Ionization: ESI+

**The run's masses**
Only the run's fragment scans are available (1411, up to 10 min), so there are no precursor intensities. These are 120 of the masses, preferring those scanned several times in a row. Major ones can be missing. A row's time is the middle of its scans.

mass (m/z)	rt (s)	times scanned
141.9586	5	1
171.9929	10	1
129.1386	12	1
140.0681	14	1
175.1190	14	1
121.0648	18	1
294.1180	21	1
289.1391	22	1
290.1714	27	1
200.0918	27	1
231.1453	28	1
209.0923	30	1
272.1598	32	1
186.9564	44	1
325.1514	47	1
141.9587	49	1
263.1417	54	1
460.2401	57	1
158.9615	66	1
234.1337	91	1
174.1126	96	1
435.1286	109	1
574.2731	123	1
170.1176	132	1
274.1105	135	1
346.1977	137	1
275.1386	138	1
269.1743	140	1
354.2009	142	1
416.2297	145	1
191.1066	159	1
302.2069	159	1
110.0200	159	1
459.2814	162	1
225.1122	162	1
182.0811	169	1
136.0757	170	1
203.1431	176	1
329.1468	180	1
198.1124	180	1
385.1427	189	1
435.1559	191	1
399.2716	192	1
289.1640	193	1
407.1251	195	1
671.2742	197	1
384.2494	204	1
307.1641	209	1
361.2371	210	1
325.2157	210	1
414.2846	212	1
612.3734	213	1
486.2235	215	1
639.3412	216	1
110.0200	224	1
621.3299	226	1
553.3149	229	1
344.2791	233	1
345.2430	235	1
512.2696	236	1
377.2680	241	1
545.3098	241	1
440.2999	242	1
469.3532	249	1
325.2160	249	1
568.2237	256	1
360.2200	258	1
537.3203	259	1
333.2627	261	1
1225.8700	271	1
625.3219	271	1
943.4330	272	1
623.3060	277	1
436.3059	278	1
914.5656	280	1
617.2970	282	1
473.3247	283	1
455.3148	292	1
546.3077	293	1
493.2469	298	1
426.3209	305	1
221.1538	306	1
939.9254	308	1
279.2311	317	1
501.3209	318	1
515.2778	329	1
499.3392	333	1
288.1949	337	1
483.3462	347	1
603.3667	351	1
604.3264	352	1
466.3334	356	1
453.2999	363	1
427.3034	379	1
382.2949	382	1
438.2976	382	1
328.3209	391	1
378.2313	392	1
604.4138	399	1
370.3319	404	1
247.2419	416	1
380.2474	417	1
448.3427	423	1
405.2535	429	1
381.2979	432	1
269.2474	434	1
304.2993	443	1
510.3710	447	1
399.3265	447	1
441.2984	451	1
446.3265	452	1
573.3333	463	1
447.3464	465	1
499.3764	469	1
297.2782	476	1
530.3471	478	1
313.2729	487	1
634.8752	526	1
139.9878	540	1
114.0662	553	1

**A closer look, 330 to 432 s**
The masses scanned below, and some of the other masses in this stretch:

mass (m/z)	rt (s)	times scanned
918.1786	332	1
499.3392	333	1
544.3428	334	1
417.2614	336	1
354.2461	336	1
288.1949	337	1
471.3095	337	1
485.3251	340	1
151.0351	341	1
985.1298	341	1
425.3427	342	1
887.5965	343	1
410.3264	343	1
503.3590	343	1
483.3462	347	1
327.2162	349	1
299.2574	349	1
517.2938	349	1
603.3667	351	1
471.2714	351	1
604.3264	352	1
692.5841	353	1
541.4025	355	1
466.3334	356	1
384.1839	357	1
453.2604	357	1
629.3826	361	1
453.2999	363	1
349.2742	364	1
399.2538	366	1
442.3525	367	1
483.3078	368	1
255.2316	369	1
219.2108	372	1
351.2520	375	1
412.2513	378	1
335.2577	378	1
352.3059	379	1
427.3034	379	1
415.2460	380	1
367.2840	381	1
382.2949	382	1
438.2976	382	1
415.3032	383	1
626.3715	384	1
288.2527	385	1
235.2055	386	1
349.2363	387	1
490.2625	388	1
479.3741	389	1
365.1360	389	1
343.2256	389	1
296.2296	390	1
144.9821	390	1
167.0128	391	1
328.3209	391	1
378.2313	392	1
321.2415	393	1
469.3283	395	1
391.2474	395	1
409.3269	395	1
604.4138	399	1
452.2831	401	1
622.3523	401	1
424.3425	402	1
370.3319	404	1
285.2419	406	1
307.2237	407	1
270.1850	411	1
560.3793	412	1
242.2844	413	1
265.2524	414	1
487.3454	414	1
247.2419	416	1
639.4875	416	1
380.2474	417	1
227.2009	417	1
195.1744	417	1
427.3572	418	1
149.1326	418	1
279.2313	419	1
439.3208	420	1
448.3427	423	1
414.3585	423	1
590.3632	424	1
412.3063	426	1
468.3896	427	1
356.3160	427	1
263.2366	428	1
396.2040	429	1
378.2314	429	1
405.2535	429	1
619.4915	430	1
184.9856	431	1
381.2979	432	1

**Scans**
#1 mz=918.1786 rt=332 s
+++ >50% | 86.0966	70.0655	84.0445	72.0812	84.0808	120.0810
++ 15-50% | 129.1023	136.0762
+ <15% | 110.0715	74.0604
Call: Small ions: 136.0762 C8H10NO+, 129.1023 C6H13N2O+, 120.0810 C8H10N+, 86.0966 C5H12N+, 84.0808 C5H10N+, 84.0445 C4H6NO+, 74.0604 C3H8NO+, 72.0812 C4H10N+, 70.0655 C4H8N+. Often a marker: 136.0762 (tyrosine immonium), 120.0810 (phenylalanine immonium), 86.0966 (leucine or isoleucine immonium); isomers are possible. Formula: undetermined. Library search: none.

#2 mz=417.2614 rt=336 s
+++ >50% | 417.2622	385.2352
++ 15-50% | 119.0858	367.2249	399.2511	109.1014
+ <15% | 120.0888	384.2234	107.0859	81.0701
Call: Likely formula C23H38O5 ([M+Na]+, ion C23H38NaO5+). (p = 0.97).
Fragment ions:
- m/z 81.0701 C6H9+
- m/z 107.0859 C8H11+
- m/z 109.1014 C8H13+
- m/z 119.0858 C9H11+
- m/z 385.2352 C22H34NaO4+ loss of CH4O
- m/z 399.2511 C23H36NaO4+ loss of H2O
- m/z 417.2622 precursor

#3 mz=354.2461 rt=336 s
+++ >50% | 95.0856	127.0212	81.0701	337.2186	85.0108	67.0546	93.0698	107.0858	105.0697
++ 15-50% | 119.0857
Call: Formula only (level 4): ion C20H36NO2S+; adduct uncertain.
Fragment ions:
- m/z 67.0546 C5H7+
- m/z 81.0701 C6H9+
- m/z 85.0108 C4H5S+
- m/z 93.0698 C7H9+
- m/z 95.0856 C7H11+
- m/z 105.0697 C8H9+
- m/z 107.0858 C8H11+
- m/z 119.0857 C9H11+
- m/z 127.0212 C6H7OS+
- m/z 337.2186 C20H33O2S+ loss of NH3

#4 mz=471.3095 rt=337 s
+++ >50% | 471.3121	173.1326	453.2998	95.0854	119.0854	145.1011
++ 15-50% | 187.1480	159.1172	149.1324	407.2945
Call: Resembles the [M+H]+ spectrum of a known compound (CC1(C(=O)O)CCC2(C)CCC3(C)C(=C2C1)CC(=O)C1C2(C)CCC(=O)C(C)(C)C2CCC13C, m/z 469.3312); the precursor differs by +O -CH2. That gives C29H42O5 ([M+H]+). The formula is firmer than the structure.
Fragment ions:
- m/z 95.0854 C7H11+
- m/z 119.0854 C9H11+
- m/z 145.1011 C11H13+
- m/z 149.1324 C11H17+
- m/z 159.1172 C12H15+
- m/z 173.1326 C13H17+
- m/z 187.1480 C14H19+
- m/z 453.2998 C29H41O4+ loss of H2O
- m/z 471.3121 precursor

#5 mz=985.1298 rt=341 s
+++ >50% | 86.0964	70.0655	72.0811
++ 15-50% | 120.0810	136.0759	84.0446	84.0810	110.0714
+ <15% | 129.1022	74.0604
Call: Small ions: 136.0759 C8H10NO+, 120.0810 C8H10N+, 86.0964 C5H12N+, 84.0810 C5H10N+, 84.0446 C4H6NO+, 74.0604 C3H8NO+, 72.0811 C4H10N+, 70.0655 C4H8N+. Often a marker: 136.0759 (tyrosine immonium), 120.0810 (phenylalanine immonium), 86.0964 (leucine or isoleucine immonium); isomers are possible. Formula: undetermined. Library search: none.

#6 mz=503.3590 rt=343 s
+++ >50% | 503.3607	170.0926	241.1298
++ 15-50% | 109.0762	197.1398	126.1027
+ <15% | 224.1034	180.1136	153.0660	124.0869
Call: Likely formula C28H46N4O4 ([M+H]+, ion C28H47N4O4+). (p = 0.93).
Fragment ions:
- m/z 109.0762 C6H9N2+
- m/z 124.0869 C6H10N3+
- m/z 126.1027 C6H12N3+
- m/z 153.0660 C7H9N2O2+
- m/z 170.0926 C7H12N3O2+
- m/z 180.1136 C9H14N3O+
- m/z 197.1398 C9H17N4O+
- m/z 224.1034 C10H14N3O3+
- m/z 241.1298 C10H17N4O3+
- m/z 503.3607 precursor
Candidates for C28H46N4O4 [M+H]+, with the chance of each:
- CCCCCC=CCC=CCCCCCCCC(=O)NCCC(=O)NC(Cc1cncn1C)C(=O)O (in silico) 0.22
- none of these 0.78

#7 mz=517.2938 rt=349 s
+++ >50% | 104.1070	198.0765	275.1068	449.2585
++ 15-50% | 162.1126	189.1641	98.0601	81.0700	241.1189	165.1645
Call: Small ions: 165.1645 C12H21+, 162.1126 C7H16NO3+, 104.1070 C5H14NO+, 98.0601 C5H8NO+, 81.0700 C6H9+. Often a marker: 104.1070 (choline); isomers are possible. Tentative formulas, best first: C25H45N2O7S+ 0.20. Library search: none.

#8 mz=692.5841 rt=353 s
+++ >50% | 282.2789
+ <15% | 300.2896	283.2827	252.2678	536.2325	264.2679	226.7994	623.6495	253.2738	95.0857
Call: Tentative formulas, best first: C42H78NO6+ 0.45. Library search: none.

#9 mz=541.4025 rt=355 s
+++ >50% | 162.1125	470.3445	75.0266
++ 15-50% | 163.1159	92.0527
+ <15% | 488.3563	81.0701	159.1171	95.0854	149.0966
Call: Likely formula C30H53NO4S ([M+NH4]+, ion C30H57N2O4S+). (p = 0.95). Class: Steroids and steroid derivatives.
Fragment ions:
- m/z 75.0266 C3H7S+
- m/z 81.0701 C6H9+
- m/z 92.0527 C3H10NS+
- m/z 95.0854 C7H11+
- m/z 149.0966 C10H13O+
- m/z 159.1171 C12H15+
- m/z 162.1125 C7H16NO3+
- m/z 470.3445 C30H48NOS+
- m/z 488.3563 C30H50NO2S+ loss of 2 H2O + NH3
Candidates for C30H53NO4S [M+NH4]+, with the chance of each:
- CSCCNC(=O)C(C)CCCC(C)C1CCC2C3C(O)CC4CC(O)CCC4(C)C3CC(O)C12C (in silico) 0.20
- none of these 0.80

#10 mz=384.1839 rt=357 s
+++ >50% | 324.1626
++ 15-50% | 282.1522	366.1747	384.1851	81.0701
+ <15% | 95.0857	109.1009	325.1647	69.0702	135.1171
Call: Tentative composition C19H30NO5S+. (p = 0.54).
Fragment ions:
- m/z 69.0702 C5H9+
- m/z 81.0701 C6H9+
- m/z 95.0857 C7H11+
- m/z 109.1009 C8H13+
- m/z 135.1171 C10H15+
- m/z 282.1522 C15H24NO2S+ loss of C4H6O3
- m/z 324.1626 C17H26NO3S+ loss of C2H4O2
- m/z 366.1747 C19H28NO4S+ loss of H2O
- m/z 384.1851 precursor
Candidates for C19H29NO5S [M+H]+, with the chance of each:
- CC1=CC(=O)OC2CC(CCCCCCC1)OC(O)(C1CSC(=O)N1)C2 0.17
- none of these 0.83

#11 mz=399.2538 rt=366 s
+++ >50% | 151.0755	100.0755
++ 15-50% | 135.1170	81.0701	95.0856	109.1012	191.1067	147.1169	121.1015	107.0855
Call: Ion formula C25H35O4+; adduct and structure open. (p = 0.92).
Fragment ions:
- m/z 81.0701 C6H9+
- m/z 95.0856 C7H11+
- m/z 107.0855 C8H11+
- m/z 109.1012 C8H13+
- m/z 121.1015 C9H13+
- m/z 135.1170 C10H15+
- m/z 147.1169 C11H15+
- m/z 151.0755 C9H11O2+
- m/z 191.1067 C12H15O2+

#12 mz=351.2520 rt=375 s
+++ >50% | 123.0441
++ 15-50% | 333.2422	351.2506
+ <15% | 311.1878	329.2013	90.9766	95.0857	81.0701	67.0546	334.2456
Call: C21H35O4+ fits the precursor's mass; [M+H]+ of C21H34O4. Structure not assigned.
Fragment ions:
- m/z 123.0441 C7H7O2+
- m/z 333.2422 C21H33O3+ loss of H2O
- m/z 351.2506 precursor

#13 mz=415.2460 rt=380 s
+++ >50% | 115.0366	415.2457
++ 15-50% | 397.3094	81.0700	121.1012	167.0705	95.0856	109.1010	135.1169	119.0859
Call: Small ions: 135.1169 C10H15+, 121.1012 C9H13+, 119.0859 C9H11+, 109.1010 C8H13+, 95.0856 C7H11+, 81.0700 C6H9+. Formula: undetermined. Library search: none.

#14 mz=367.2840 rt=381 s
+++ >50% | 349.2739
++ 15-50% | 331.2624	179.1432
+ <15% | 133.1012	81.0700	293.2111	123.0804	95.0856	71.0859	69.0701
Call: Level 3: related to FA 18:2;O, with +C4H6O (+70.0419 Da). Ion C22H39O4+, neutral C22H38O4. Treat the relationship as a lead only.
Fragment ions:
- m/z 81.0700 C6H9+
- m/z 95.0856 C7H11+
- m/z 133.1012 C10H13+
- m/z 179.1432 C12H19O+ loss of C10H20O3
- m/z 293.2111 C18H29O3+ loss of C4H10O
- m/z 331.2624 C22H35O2+ loss of 2 H2O
- m/z 349.2739 C22H37O3+ loss of H2O

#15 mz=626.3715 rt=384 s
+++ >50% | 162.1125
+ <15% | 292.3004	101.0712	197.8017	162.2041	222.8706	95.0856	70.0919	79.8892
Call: Small ions: 101.0712 C4H9N2O+, 95.0856 C7H11+. Formula: undetermined. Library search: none.

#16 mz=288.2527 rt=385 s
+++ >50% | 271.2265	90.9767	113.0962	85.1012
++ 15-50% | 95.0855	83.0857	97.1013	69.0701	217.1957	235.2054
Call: Likely formula C16H30O3 ([M+NH4]+, ion C16H34NO3+). (p = 0.96).
Fragment ions:
- m/z 69.0701 C5H9+
- m/z 83.0857 C6H11+
- m/z 85.1012 C6H13+
- m/z 95.0855 C7H11+
- m/z 97.1013 C7H13+ loss of C9H21NO3
- m/z 113.0962 C7H13O+ loss of C9H21NO2
- m/z 217.1957 C16H25+
- m/z 235.2054 C16H27O+ loss of 2 H2O + NH3
- m/z 271.2265 C16H31O3+ loss of NH3

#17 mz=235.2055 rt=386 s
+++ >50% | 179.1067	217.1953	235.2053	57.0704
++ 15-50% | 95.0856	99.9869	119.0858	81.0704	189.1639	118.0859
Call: Elutes with scan 16, and the two masses fit one molecule, C16H30O3, as [M+NH4]+ there and [M+H-2H2O]+ here. So this ion is probably C16H27O+.
Fragment ions:
- m/z 57.0704 C4H9+ loss of C12H18O
- m/z 81.0704 C6H9+ loss of C10H18O
- m/z 95.0856 C7H11+ loss of C9H16O
- m/z 119.0858 C9H11+ loss of C7H16O
- m/z 189.1639 C14H21+ loss of C2H6O
- m/z 217.1953 C16H25+ loss of H2O
- m/z 235.2053 precursor
Candidates for C16H26O [M+H]+, with the chance of each:
- C=CC1CCCC2(C)C1CCC1(C)OCCC12 0.13
- tetracyclo[7.5.2.02,7.010,14]hexadecan-16-ol, OC1CC2C3CCCCC3CC1C1CCCC12 0.08
- CC12CCCC3CC1C1(CCCC1)C(O)C32C 0.06
- none of these 0.73

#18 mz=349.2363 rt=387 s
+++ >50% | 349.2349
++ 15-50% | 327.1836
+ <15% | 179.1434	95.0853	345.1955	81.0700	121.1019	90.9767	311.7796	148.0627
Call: Small ions: 121.1019 C9H13+, 95.0853 C7H11+, 81.0700 C6H9+. Formula: undetermined. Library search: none.

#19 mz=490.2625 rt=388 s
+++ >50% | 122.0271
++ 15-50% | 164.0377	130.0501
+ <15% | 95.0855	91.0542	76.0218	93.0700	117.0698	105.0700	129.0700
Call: Tentative formulas, best first: C27H40NO5S+ 0.82. If C27H40NO5S+: assigned ions: 164.0377 C5H10NO3S+, 130.0501 C5H8NO3+, 129.0700 C10H9+, 122.0271 C3H8NO2S+, 117.0698 C9H9+, 105.0700 C8H9+, 95.0855 C7H11+, 93.0700 C7H9+, 91.0542 C7H7+, 76.0218 C2H6NS+. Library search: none.

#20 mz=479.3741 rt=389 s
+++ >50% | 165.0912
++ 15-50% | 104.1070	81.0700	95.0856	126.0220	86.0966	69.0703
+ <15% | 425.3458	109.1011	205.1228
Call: Small ions: 109.1011 C8H13+, 104.1070 C5H14NO+, 95.0856 C7H11+, 86.0966 C5H12N+, 81.0700 C6H9+, 69.0703 C5H9+. Often a marker: 104.1070 (choline); isomers are possible. Formula: undetermined. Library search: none.

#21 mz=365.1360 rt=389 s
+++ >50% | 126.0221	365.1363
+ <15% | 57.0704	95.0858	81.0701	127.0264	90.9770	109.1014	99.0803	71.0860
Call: Tentative composition C20H22NaO5+. A better scan would help confirm this. Much of the strong signal is not assigned to this ion.

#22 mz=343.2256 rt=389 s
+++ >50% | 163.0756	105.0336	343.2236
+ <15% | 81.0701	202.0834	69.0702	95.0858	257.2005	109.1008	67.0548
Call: Small ions: 109.1008 C8H13+, 95.0858 C7H11+, 81.0701 C6H9+, 69.0702 C5H9+, 67.0548 C5H7+. Tentative formulas, best first: C22H31O3+ 0.50. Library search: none.

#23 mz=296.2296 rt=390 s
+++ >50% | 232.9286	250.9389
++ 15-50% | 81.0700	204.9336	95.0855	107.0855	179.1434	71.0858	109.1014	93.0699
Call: Tentative composition C18H31O3+. What was isolated is the M+1 isotope of that ion. (p = 0.73)

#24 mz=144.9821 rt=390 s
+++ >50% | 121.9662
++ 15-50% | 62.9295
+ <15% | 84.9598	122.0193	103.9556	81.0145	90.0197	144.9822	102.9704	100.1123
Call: Likely inorganic or metal-containing ion. (p = 0.80)

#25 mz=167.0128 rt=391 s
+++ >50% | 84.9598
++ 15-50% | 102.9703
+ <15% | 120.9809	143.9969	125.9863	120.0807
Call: Likely inorganic or metal-containing ion. (p = 0.80)

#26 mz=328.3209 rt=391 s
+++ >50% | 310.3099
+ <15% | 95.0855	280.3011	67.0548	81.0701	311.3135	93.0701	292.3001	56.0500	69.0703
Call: Level 3: related to SPB 17:1;O2, with +C3H6 (+42.0470 Da). Formula C20H41NO2, [M+H]+. Likely change: C3H6 more (longer chain). The scaffold is a hypothesis.
Fragment ions:
- m/z 56.0500 C3H6N+
- m/z 67.0548 C5H7+
- m/z 69.0703 C5H9+
- m/z 81.0701 C6H9+
- m/z 93.0701 C7H9+
- m/z 95.0855 C7H11+
- m/z 280.3011 C19H38N+ loss of CH4O2
- m/z 292.3001 C20H38N+ loss of 2 H2O
- m/z 310.3099 C20H40NO+ loss of H2O

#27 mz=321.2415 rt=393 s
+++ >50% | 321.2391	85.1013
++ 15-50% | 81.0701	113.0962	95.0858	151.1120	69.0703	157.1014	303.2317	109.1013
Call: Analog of FA 18:3;O; mass difference +26.0157, +C2H2. Likely C20H32O3, observed as [M+H]+. The link is tentative.
Fragment ions:
- m/z 69.0703 C5H9+
- m/z 81.0701 C6H9+
- m/z 85.1013 C6H13+
- m/z 95.0858 C7H11+
- m/z 109.1013 C8H13+
- m/z 113.0962 C7H13O+
- m/z 151.1120 C10H15O+ loss of C10H18O2
- m/z 157.1014 C12H13+
- m/z 303.2317 C20H31O2+ loss of H2O
- m/z 321.2391 precursor

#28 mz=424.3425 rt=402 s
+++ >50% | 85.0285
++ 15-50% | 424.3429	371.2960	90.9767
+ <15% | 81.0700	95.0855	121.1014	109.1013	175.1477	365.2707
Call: acylcarnitine; CAR 18:2; C25H45NO4; [M+H]+.
Fragment ions:
- m/z 81.0700 C6H9+
- m/z 85.0285 C4H5O2+
- m/z 95.0855 C7H11+
- m/z 109.1013 C8H13+
- m/z 121.1014 C9H13+
- m/z 175.1477 C13H19+
- m/z 365.2707 C22H37O4+ loss of C3H9N
- m/z 371.2960 C25H39O2+ loss of 2 H2O + NH3
- m/z 424.3429 precursor

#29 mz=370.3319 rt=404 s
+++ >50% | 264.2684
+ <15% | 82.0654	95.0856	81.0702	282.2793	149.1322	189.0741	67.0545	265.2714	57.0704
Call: Likely formula C22H43NO3 ([M+H]+, ion C22H44NO3+). (p = 0.96).
Fragment ions:
- m/z 57.0704 C4H9+
- m/z 67.0545 C5H7+
- m/z 81.0702 C6H9+
- m/z 82.0654 C5H8N+
- m/z 95.0856 C7H11+
- m/z 149.1322 C11H17+
- m/z 264.2684 C18H34N+ loss of C4H10O3
- m/z 282.2793 C18H36NO+ loss of C4H8O2

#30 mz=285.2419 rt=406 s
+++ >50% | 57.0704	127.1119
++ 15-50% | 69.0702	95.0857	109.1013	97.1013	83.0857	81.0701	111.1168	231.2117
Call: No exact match. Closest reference: 9,10-Dihydroxystearic acid, CCCCCCCCC(O)C(O)CCCCCCCC(=O)O ([M+H-H2O]+ 299.2581), shifted by -14.0157 (-CH2). That gives C17H33O3+. Treat the relationship as a lead only.
Fragment ions:
- m/z 57.0704 C4H9+
- m/z 69.0702 C5H9+
- m/z 81.0701 C6H9+
- m/z 83.0857 C6H11+
- m/z 95.0857 C7H11+ loss of C10H22O3
- m/z 97.1013 C7H13+ loss of C10H20O3
- m/z 109.1013 C8H13+ loss of C9H20O3
- m/z 111.1168 C8H15+ loss of C9H18O3
- m/z 127.1119 C8H15O+ loss of C9H18O2
- m/z 231.2117 C17H27+ loss of 3 H2O

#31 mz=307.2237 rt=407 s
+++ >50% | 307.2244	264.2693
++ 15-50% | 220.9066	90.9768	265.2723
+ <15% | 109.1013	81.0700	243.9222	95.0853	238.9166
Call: Ion formula C17H32NaO3+; adduct and structure open. Another ion of the same compound would help confirm this. Much of the strong signal is not assigned to this ion.

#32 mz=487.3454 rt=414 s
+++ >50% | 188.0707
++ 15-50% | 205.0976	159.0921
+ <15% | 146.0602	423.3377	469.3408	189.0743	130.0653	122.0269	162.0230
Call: Tentative composition C26H48NO7+. What was isolated is the M+1 isotope of that ion. (p = 0.67)

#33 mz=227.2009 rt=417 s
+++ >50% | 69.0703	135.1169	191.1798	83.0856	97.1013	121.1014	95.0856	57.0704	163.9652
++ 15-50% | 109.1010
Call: Ion formula C14H27O2+; adduct and structure open. (p = 1.00).
Fragment ions:
- m/z 57.0704 C4H9+ loss of C10H18O2
- m/z 69.0703 C5H9+ loss of C9H18O2
- m/z 83.0856 C6H11+ loss of C8H16O2
- m/z 95.0856 C7H11+ loss of C7H16O2
- m/z 97.1013 C7H13+ loss of C7H14O2
- m/z 109.1010 C8H13+ loss of C6H14O2
- m/z 121.1014 C9H13+
- m/z 191.1798 C14H23+ loss of 2 H2O

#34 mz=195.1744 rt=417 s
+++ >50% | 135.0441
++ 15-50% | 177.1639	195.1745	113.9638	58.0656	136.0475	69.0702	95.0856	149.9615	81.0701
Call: Ion formula C13H23O+; adduct and structure open.

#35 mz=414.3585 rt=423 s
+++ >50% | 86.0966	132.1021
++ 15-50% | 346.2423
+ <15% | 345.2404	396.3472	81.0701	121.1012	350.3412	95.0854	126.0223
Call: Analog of 3-hydroxyhexadecanoyl leucine (CCCCCCCCCCCCCC(O)CC(=O)NC(CC(C)C)C(=O)O); mass difference +28.0313, +C2H4. Likely C24H47NO4, observed as [M+H]+. Probably C2H4 more (chain two carbons longer, or two methyls); the site is not known. The formula is firmer than the structure.
Fragment ions:
- m/z 81.0701 C6H9+
- m/z 86.0966 C5H12N+
- m/z 95.0854 C7H11+
- m/z 121.1012 C9H13+
- m/z 132.1021 C6H14NO2+
- m/z 350.3412 C23H44NO+ loss of CH2O2 + H2O
- m/z 396.3472 C24H46NO3+ loss of H2O

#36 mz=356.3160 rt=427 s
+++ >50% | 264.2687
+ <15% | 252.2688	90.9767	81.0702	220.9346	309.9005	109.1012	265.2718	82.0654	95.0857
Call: A weak lead: Cer 21:1;O2, C21H41NO3, [M+H]+. (p = 0.57).
Fragment ions:
- m/z 81.0702 C6H9+
- m/z 109.1012 C8H13+
- m/z 252.2688 C17H34N+ loss of C4H8O3
- m/z 264.2687 C18H34N+ loss of C3H8O3

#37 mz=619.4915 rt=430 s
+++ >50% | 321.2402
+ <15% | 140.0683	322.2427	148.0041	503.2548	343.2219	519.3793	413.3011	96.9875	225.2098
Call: Likely formula C18H34O3 ([2M+Na]+, ion C36H68NaO6+). (p = 0.91). Class: Fatty Acyls. Another ion of the same compound would help confirm this.
Fragment ions:
- m/z 321.2402 C18H34NaO3+

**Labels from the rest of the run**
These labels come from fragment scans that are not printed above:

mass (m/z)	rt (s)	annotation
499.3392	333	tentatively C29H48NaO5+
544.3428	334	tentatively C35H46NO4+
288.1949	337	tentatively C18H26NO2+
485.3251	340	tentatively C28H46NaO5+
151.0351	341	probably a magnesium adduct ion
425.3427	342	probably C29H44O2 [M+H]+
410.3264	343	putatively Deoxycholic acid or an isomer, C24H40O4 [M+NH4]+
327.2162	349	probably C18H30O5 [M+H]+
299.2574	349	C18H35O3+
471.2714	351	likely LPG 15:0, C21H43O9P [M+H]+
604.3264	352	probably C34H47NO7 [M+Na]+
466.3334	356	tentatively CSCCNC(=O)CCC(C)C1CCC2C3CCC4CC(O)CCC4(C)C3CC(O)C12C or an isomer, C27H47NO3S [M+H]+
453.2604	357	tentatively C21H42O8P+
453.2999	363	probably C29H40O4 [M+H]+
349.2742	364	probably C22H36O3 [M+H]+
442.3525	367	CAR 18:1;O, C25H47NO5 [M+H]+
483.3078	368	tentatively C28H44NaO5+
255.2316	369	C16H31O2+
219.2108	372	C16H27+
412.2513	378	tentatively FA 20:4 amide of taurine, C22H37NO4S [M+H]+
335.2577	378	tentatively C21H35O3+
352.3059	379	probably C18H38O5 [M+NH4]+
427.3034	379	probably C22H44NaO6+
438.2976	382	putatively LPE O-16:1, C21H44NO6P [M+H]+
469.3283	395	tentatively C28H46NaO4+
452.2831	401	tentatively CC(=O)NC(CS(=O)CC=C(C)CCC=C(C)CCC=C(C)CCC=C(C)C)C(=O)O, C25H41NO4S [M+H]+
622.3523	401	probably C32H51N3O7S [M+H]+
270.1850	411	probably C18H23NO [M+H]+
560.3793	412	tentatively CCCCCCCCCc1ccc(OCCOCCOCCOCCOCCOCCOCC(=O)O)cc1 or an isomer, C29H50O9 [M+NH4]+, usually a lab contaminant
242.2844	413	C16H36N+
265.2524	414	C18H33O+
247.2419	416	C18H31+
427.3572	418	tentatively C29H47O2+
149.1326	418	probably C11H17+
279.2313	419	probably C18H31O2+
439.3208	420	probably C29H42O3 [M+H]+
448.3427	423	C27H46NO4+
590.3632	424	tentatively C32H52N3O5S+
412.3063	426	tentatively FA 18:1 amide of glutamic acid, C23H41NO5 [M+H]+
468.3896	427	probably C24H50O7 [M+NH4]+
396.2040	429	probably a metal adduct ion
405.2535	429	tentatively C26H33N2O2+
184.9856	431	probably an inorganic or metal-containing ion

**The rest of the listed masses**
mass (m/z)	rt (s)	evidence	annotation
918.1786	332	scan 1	unknown
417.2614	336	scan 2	probably C23H38O5 [M+Na]+
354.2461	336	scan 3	C20H36NO2S+
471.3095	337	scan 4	probably C29H42O5 [M+H]+
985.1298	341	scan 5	unknown
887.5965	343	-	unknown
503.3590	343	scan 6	probably C28H46N4O4 [M+H]+
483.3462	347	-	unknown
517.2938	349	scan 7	unknown
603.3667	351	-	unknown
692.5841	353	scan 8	unknown
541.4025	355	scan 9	probably C30H53NO4S [M+NH4]+
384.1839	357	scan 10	tentatively C19H30NO5S+
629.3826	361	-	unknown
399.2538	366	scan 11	C25H35O4+
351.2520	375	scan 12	probably C21H34O4 [M+H]+
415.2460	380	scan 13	unknown
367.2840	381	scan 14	C22H39O4+
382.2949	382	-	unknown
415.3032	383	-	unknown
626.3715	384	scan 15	unknown
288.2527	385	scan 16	probably C16H30O3 [M+NH4]+
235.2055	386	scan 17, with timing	probably [M+H-2H2O]+ of the molecule that gives 288.2527 (C16H30O3)
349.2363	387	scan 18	unknown
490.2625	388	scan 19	unknown
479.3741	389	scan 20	unknown
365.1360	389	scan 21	tentatively C20H22NaO5+ (the spectrum may be mixed)
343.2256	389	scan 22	unknown
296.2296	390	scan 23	perhaps an isotope peak of C18H31O3+
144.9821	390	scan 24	probably an inorganic or metal-containing ion
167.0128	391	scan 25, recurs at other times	probably an inorganic or metal-containing ion (perhaps background, or a peak's tail)
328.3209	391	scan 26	probably C20H41NO2 [M+H]+
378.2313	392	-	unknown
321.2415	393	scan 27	probably C20H32O3 [M+H]+
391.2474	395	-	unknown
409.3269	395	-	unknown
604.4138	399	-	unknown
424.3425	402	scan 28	CAR 18:2, C25H45NO4 [M+H]+
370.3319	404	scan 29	probably C22H43NO3 [M+H]+
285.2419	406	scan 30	C17H33O3+
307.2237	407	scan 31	probably C17H32NaO3+ (the spectrum may be mixed)
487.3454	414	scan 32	perhaps an isotope peak of C26H48NO7+
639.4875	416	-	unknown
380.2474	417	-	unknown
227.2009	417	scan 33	C14H27O2+
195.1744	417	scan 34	probably C13H23O+
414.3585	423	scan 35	probably C24H47NO4 [M+H]+
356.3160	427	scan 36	tentatively Cer 21:1;O2, C21H41NO3 [M+H]+
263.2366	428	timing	probably [M+H-2H2O]+ of the molecule that gives 619.4915 (C18H34O3)
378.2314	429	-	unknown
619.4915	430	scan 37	probably C18H34O3 [2M+Na]+
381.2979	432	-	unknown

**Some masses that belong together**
- At 385 s, 2 masses probably come from one molecule, C16H30O3: 288.2527 [M+NH4]+ and 235.2055 [M+H-2H2O]+.
- At 430 s, 2 masses probably come from one molecule, C18H34O3: 619.4915 [2M+Na]+ and 263.2366 [M+H-2H2O]+.